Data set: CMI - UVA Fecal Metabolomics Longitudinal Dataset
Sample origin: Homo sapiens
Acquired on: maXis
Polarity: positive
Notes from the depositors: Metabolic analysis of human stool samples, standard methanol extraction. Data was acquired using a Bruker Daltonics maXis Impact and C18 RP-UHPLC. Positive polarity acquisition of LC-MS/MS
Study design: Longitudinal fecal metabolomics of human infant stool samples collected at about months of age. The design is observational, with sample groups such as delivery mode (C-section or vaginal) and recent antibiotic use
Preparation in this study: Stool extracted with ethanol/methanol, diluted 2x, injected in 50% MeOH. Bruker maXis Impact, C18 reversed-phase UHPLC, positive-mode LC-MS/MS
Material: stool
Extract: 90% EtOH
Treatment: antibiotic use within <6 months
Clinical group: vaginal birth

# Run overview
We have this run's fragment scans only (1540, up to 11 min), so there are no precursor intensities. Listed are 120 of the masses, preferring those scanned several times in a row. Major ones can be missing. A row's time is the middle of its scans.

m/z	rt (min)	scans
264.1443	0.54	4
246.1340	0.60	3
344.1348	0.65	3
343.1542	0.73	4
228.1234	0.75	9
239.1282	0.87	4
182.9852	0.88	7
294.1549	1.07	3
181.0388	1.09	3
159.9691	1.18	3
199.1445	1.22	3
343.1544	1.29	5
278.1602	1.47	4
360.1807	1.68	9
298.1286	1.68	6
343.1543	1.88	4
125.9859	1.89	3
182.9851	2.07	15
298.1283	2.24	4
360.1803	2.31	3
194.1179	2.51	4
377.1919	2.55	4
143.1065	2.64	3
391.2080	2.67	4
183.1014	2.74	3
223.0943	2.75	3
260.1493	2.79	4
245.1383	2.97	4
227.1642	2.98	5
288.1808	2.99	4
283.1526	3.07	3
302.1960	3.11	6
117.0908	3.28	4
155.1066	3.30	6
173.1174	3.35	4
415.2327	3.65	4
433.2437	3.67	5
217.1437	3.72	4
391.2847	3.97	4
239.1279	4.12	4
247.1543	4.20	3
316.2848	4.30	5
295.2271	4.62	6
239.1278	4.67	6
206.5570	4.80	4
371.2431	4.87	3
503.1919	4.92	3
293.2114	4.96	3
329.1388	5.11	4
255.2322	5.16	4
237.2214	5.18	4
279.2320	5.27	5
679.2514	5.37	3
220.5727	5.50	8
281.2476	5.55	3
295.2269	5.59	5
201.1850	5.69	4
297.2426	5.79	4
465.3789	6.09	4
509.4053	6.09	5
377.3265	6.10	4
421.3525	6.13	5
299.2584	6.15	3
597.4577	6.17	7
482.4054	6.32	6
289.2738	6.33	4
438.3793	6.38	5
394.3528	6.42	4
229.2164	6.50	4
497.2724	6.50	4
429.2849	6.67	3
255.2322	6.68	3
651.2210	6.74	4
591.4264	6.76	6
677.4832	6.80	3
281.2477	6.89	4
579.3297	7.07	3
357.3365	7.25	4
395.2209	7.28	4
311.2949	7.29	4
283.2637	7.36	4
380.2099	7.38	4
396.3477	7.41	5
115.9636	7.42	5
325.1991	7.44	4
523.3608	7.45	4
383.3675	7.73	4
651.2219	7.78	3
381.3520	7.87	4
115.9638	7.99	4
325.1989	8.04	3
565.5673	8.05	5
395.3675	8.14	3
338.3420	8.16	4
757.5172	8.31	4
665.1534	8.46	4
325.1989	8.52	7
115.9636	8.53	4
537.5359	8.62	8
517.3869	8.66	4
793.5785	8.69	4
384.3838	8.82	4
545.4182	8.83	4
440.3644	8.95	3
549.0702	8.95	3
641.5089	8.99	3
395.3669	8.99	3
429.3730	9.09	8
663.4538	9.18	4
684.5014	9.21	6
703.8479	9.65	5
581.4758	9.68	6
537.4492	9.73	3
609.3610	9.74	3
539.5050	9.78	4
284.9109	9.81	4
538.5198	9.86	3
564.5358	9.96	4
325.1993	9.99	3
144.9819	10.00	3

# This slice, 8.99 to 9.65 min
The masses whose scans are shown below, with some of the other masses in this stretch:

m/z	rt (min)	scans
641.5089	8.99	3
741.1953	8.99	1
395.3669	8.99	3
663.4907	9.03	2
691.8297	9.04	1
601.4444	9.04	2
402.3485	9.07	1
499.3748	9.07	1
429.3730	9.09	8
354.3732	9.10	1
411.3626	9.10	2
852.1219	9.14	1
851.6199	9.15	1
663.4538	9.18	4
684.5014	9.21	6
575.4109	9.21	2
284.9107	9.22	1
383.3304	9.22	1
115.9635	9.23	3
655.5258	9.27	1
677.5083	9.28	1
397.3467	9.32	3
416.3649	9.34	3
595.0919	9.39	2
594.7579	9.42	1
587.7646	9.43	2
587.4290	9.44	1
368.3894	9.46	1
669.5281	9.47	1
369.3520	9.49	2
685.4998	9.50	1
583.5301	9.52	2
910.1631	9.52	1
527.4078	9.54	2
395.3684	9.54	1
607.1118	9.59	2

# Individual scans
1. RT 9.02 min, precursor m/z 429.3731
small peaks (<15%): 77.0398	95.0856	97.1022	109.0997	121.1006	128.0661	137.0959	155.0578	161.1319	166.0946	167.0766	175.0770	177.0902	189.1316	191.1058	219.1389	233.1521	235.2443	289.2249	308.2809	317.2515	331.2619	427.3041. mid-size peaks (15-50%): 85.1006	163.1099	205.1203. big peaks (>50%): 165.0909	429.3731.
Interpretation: Ion formula C29H49O2+; adduct and structure open.
Assigned peaks:
- 429.3731 = C29H49O2+ (precursor)
- 331.2619 = C22H35O2+ (C7H14 lost)
- 191.1058 = C12H15O2+
- 177.0902 = C11H13O2+
- 165.0909 = C10H13O2+
- 161.1319 = C12H17+
- 137.0959 = C9H13O+
- 121.1006 = C9H13+
- 95.0856 = C7H11+
- 85.1006 = C6H13+

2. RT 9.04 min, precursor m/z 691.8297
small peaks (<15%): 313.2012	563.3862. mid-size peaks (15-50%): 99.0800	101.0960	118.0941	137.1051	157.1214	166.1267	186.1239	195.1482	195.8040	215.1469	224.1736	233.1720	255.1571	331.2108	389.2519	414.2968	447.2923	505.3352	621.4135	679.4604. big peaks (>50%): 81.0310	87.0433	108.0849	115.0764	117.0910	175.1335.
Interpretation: Small ions: 117.0910 C6H13O2+, 101.0960 C6H13O+, 99.0800 C6H11O+.

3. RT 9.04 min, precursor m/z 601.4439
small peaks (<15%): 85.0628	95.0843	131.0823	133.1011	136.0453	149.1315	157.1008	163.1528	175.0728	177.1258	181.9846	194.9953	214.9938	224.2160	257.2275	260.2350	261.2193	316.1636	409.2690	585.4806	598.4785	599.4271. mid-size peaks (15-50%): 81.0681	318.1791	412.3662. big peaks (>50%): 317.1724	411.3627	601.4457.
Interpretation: Small ions: 157.1008 C12H13+, 133.1011 C10H13+.

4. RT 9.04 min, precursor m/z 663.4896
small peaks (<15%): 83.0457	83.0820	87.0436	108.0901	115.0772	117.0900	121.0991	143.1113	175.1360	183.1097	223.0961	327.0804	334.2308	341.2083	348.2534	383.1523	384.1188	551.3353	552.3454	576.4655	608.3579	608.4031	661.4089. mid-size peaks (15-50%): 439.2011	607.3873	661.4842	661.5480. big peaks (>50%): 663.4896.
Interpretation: Best ion formula, uncertain: C36H68N2NaO7+. Another ion of the same compound would help confirm this.

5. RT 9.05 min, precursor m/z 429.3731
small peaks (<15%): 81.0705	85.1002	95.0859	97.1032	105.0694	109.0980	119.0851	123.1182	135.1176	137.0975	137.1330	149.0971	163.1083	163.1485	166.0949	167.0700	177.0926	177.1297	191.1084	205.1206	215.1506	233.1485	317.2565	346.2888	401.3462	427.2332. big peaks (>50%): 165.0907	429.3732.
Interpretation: Ion formula C29H49O2+; adduct and structure open.
Assigned peaks:
- 429.3732 = C29H49O2+ (precursor)
- 165.0907 = C10H13O2+
- 163.1485 = C12H19+
- 137.1330 = C10H17+
- 135.1176 = C10H15+
- 119.0851 = C9H11+
- 105.0694 = C8H9+
- 95.0859 = C7H11+
- 85.1002 = C6H13+
- 81.0705 = C6H9+

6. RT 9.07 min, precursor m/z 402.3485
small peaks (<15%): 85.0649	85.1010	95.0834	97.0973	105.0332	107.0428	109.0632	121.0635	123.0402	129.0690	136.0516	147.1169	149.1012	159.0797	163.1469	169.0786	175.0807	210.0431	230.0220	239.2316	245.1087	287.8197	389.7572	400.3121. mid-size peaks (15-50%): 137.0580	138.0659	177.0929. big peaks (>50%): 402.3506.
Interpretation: Small ions: 159.0797 C11H11O+, 147.1169 C11H15+, 138.0659 C6H8N3O+, 85.1010 C6H13+, 85.0649 C5H9O+.

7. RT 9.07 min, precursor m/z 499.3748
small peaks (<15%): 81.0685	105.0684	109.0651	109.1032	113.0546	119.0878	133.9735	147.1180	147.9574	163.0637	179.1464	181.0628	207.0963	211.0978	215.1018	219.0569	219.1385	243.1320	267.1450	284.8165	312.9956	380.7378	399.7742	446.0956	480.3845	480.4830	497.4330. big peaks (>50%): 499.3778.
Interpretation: Best ion formula, uncertain: C30H52NaO4+. A better scan would help confirm this.

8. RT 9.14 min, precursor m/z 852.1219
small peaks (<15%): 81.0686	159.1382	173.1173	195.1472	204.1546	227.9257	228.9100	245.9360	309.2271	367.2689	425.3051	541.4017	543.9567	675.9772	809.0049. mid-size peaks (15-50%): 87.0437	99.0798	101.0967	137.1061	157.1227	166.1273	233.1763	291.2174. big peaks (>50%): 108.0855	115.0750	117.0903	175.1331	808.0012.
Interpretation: Small ions: 173.1173 C9H17O3+, 159.1382 C9H19O2+, 117.0903 C6H13O2+, 115.0750 C6H11O2+, 87.0437 C4H7O2+.

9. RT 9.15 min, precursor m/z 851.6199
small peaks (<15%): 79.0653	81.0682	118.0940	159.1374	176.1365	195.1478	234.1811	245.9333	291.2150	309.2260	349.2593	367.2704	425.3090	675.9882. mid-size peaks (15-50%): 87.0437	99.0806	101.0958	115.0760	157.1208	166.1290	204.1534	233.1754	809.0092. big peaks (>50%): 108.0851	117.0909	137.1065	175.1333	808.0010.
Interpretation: Small ions: 159.1374 C9H19O2+, 117.0909 C6H13O2+, 101.0958 C6H13O+, 99.0806 C6H11O+, 87.0437 C4H7O2+.

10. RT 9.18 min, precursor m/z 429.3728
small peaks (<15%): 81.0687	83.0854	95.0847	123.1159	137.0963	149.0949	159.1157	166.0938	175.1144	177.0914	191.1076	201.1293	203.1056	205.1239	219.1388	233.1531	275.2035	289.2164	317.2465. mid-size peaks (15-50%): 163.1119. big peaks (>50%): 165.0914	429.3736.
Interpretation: Ion formula C29H49O2+; adduct and structure open. Class: Prenol lipids.
Assigned peaks:
- 317.2465 = C21H33O2+ (C8H16 lost)
- 289.2164 = C19H29O2+ (C10H20 lost)
- 233.1531 = C15H21O2+ (C14H28 lost)
- 203.1056 = C13H15O2+
- 177.0914 = C11H13O2+
- 165.0914 = C10H13O2+
- 163.1119 = C11H15O+
- 159.1157 = C12H15+
- 149.0949 = C10H13O+
- 137.0963 = C9H13O+
- 123.1159 = C9H15+
- 95.0847 = C7H11+
- 83.0854 = C6H11+
Candidates for C29H48O2 [M+H]+, with the chance of each:
- Cc1c(C)c2c(c(C)c1O)CCC(C)(C=CCC(C)CCCC(C)CCCC(C)C)O2 26%
- none of these 74%

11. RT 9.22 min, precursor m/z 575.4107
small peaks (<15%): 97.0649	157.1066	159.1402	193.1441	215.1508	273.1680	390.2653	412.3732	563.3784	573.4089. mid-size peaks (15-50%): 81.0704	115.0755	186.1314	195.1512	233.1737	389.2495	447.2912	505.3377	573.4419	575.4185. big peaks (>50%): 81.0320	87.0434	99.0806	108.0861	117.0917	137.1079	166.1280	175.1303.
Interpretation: Small ions: 115.0755 C6H11O2+, 99.0806 C6H11O+, 97.0649 C6H9O+, 87.0434 C4H7O2+.

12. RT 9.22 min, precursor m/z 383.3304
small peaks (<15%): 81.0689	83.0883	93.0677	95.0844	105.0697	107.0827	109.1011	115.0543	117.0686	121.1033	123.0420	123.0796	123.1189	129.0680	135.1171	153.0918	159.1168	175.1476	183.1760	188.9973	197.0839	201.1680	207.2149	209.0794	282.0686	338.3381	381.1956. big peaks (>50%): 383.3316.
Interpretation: Best ion formula, uncertain: C27H43O+.

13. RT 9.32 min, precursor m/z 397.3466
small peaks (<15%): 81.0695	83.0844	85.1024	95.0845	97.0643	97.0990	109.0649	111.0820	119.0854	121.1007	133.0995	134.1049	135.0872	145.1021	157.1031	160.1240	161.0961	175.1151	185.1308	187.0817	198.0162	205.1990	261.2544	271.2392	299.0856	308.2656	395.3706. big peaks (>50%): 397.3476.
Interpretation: Ion formula C28H45O+; adduct and structure open.

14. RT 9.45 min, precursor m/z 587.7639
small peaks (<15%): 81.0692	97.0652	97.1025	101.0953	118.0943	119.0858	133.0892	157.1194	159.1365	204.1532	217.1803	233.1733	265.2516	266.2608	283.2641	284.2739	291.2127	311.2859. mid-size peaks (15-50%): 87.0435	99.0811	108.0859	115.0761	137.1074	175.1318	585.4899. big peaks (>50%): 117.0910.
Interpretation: Small ions: 137.1074 C8H13N2+, 117.0910 C6H13O2+, 87.0435 C4H7O2+.

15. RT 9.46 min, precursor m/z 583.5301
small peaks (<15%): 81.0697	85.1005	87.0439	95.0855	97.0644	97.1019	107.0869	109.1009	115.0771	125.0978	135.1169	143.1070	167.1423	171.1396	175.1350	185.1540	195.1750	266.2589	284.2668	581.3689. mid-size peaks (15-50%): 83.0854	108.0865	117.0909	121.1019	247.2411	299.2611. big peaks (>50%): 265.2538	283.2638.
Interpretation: C36H71O5+; most likely C36H70O5 as [M+H]+. No structure assigned.

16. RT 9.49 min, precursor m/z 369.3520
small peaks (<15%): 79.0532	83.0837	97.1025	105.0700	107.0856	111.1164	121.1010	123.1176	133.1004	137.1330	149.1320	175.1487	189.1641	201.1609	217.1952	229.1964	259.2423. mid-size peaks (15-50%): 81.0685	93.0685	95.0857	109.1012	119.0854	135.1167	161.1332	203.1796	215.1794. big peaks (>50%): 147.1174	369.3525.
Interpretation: Ion formula C27H45+; adduct and structure open. Class: Steroids and steroid derivatives.
Assigned peaks:
- 369.3525 = C27H45+ (precursor)
- 259.2423 = C19H31+ (C8H14 lost)
- 217.1952 = C16H25+ (C11H20 lost)
- 215.1794 = C16H23+ (C11H22 lost)
- 203.1796 = C15H23+ (C12H22 lost)
- 189.1641 = C14H21+ (C13H24 lost)
- 175.1487 = C13H19+ (C14H26 lost)
- 161.1332 = C12H17+
- 149.1320 = C11H17+
- 147.1174 = C11H15+
- 137.1330 = C10H17+
- 135.1167 = C10H15+
- 133.1004 = C10H13+
- 123.1176 = C9H15+
- 121.1010 = C9H13+
- 119.0854 = C9H11+
- 111.1164 = C8H15+
- 109.1012 = C8H13+
- 107.0856 = C8H11+
- 105.0700 = C8H9+
- 95.0857 = C7H11+
- 79.0532 = C6H7+
Candidates, with the chance of each:
- Cholestan-3-One, CC(C)CCCC(C)C1CCC2C3CCC4CC(=O)CCC4(C)C3CCC12C as [M+H-H2O]+ 14%
- 5-beta-cholestan-3-beta,6-beta-diol, CC(C)CCCC(C)C1CCC2C3CC(O)C4CC(O)CCC4(C)C3CCC12C as [M+H-2H2O]+ 5%
- CC(C)CCCC(C)C1CCC2C3CCC4CC(O)CC(O)C4(C)C3CCC12C as [M+H-2H2O]+ 5%
- 5alpha-Hydroxycholesterol, CC(C)CCCC(C)C1CCC2C3CCC4(O)CC(O)CCC4(C)C3CCC12C as [M+H-2H2O]+ 3%
- 5beta-cholestane-3alpha,7alpha-diol, CC(C)CCCC(C)C1CCC2C3C(O)CC4CC(O)CCC4(C)C3CCC12C as [M+H-2H2O]+ 3%
- none of these 70%

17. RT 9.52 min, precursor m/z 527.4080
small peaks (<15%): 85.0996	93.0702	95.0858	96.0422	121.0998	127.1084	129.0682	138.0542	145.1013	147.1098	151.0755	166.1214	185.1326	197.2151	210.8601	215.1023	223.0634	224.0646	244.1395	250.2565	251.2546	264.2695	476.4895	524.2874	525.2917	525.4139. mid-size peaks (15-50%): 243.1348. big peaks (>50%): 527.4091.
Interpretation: Small ions: 151.0755 C9H11O2+, 145.1013 C11H13+, 95.0858 C7H11+.

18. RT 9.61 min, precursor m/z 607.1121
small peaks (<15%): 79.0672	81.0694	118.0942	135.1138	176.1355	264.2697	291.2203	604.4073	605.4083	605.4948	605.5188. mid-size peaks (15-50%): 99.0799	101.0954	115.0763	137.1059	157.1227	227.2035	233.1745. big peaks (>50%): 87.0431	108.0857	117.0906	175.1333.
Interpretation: Small ions: 117.0906 C6H13O2+, 99.0799 C6H11O+.

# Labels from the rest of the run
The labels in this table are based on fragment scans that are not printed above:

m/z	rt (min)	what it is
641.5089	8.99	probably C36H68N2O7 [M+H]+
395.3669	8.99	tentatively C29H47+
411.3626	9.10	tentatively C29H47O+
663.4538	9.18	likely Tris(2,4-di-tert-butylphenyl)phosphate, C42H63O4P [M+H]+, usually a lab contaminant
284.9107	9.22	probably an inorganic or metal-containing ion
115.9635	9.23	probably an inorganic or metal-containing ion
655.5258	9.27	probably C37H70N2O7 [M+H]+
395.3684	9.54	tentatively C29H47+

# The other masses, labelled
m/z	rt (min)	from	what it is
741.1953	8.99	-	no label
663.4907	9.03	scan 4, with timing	probably [M+Na]+ of the molecule that gives 641.5089 (C36H68N2O7)
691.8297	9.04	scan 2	no label
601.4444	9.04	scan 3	no label
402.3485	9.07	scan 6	no label
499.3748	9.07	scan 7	tentatively C30H52NaO4+
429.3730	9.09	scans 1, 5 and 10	C29H49O2+
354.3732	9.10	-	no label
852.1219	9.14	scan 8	no label
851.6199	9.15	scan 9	no label
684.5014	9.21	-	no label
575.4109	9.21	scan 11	no label
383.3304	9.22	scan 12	tentatively C27H43O+
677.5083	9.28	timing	probably [M+Na]+ of the molecule that gives 655.5258 (C37H70N2O7)
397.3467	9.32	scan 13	probably C28H45O+
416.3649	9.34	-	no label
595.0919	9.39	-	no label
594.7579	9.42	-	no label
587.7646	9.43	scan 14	no label
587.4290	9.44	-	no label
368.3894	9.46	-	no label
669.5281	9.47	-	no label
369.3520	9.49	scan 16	C27H45+
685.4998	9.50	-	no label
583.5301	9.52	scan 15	probably C36H70O5 [M+H]+
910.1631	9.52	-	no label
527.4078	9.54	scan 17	no label
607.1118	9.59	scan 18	no label

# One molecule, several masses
- At 8.99 min, 2 masses probably come from one molecule, C36H68N2O7: 641.5089 [M+H]+ and 663.4907 [M+Na]+.
- At 9.27 min, 2 masses probably come from one molecule, C37H70N2O7: 655.5258 [M+H]+ and 677.5083 [M+Na]+.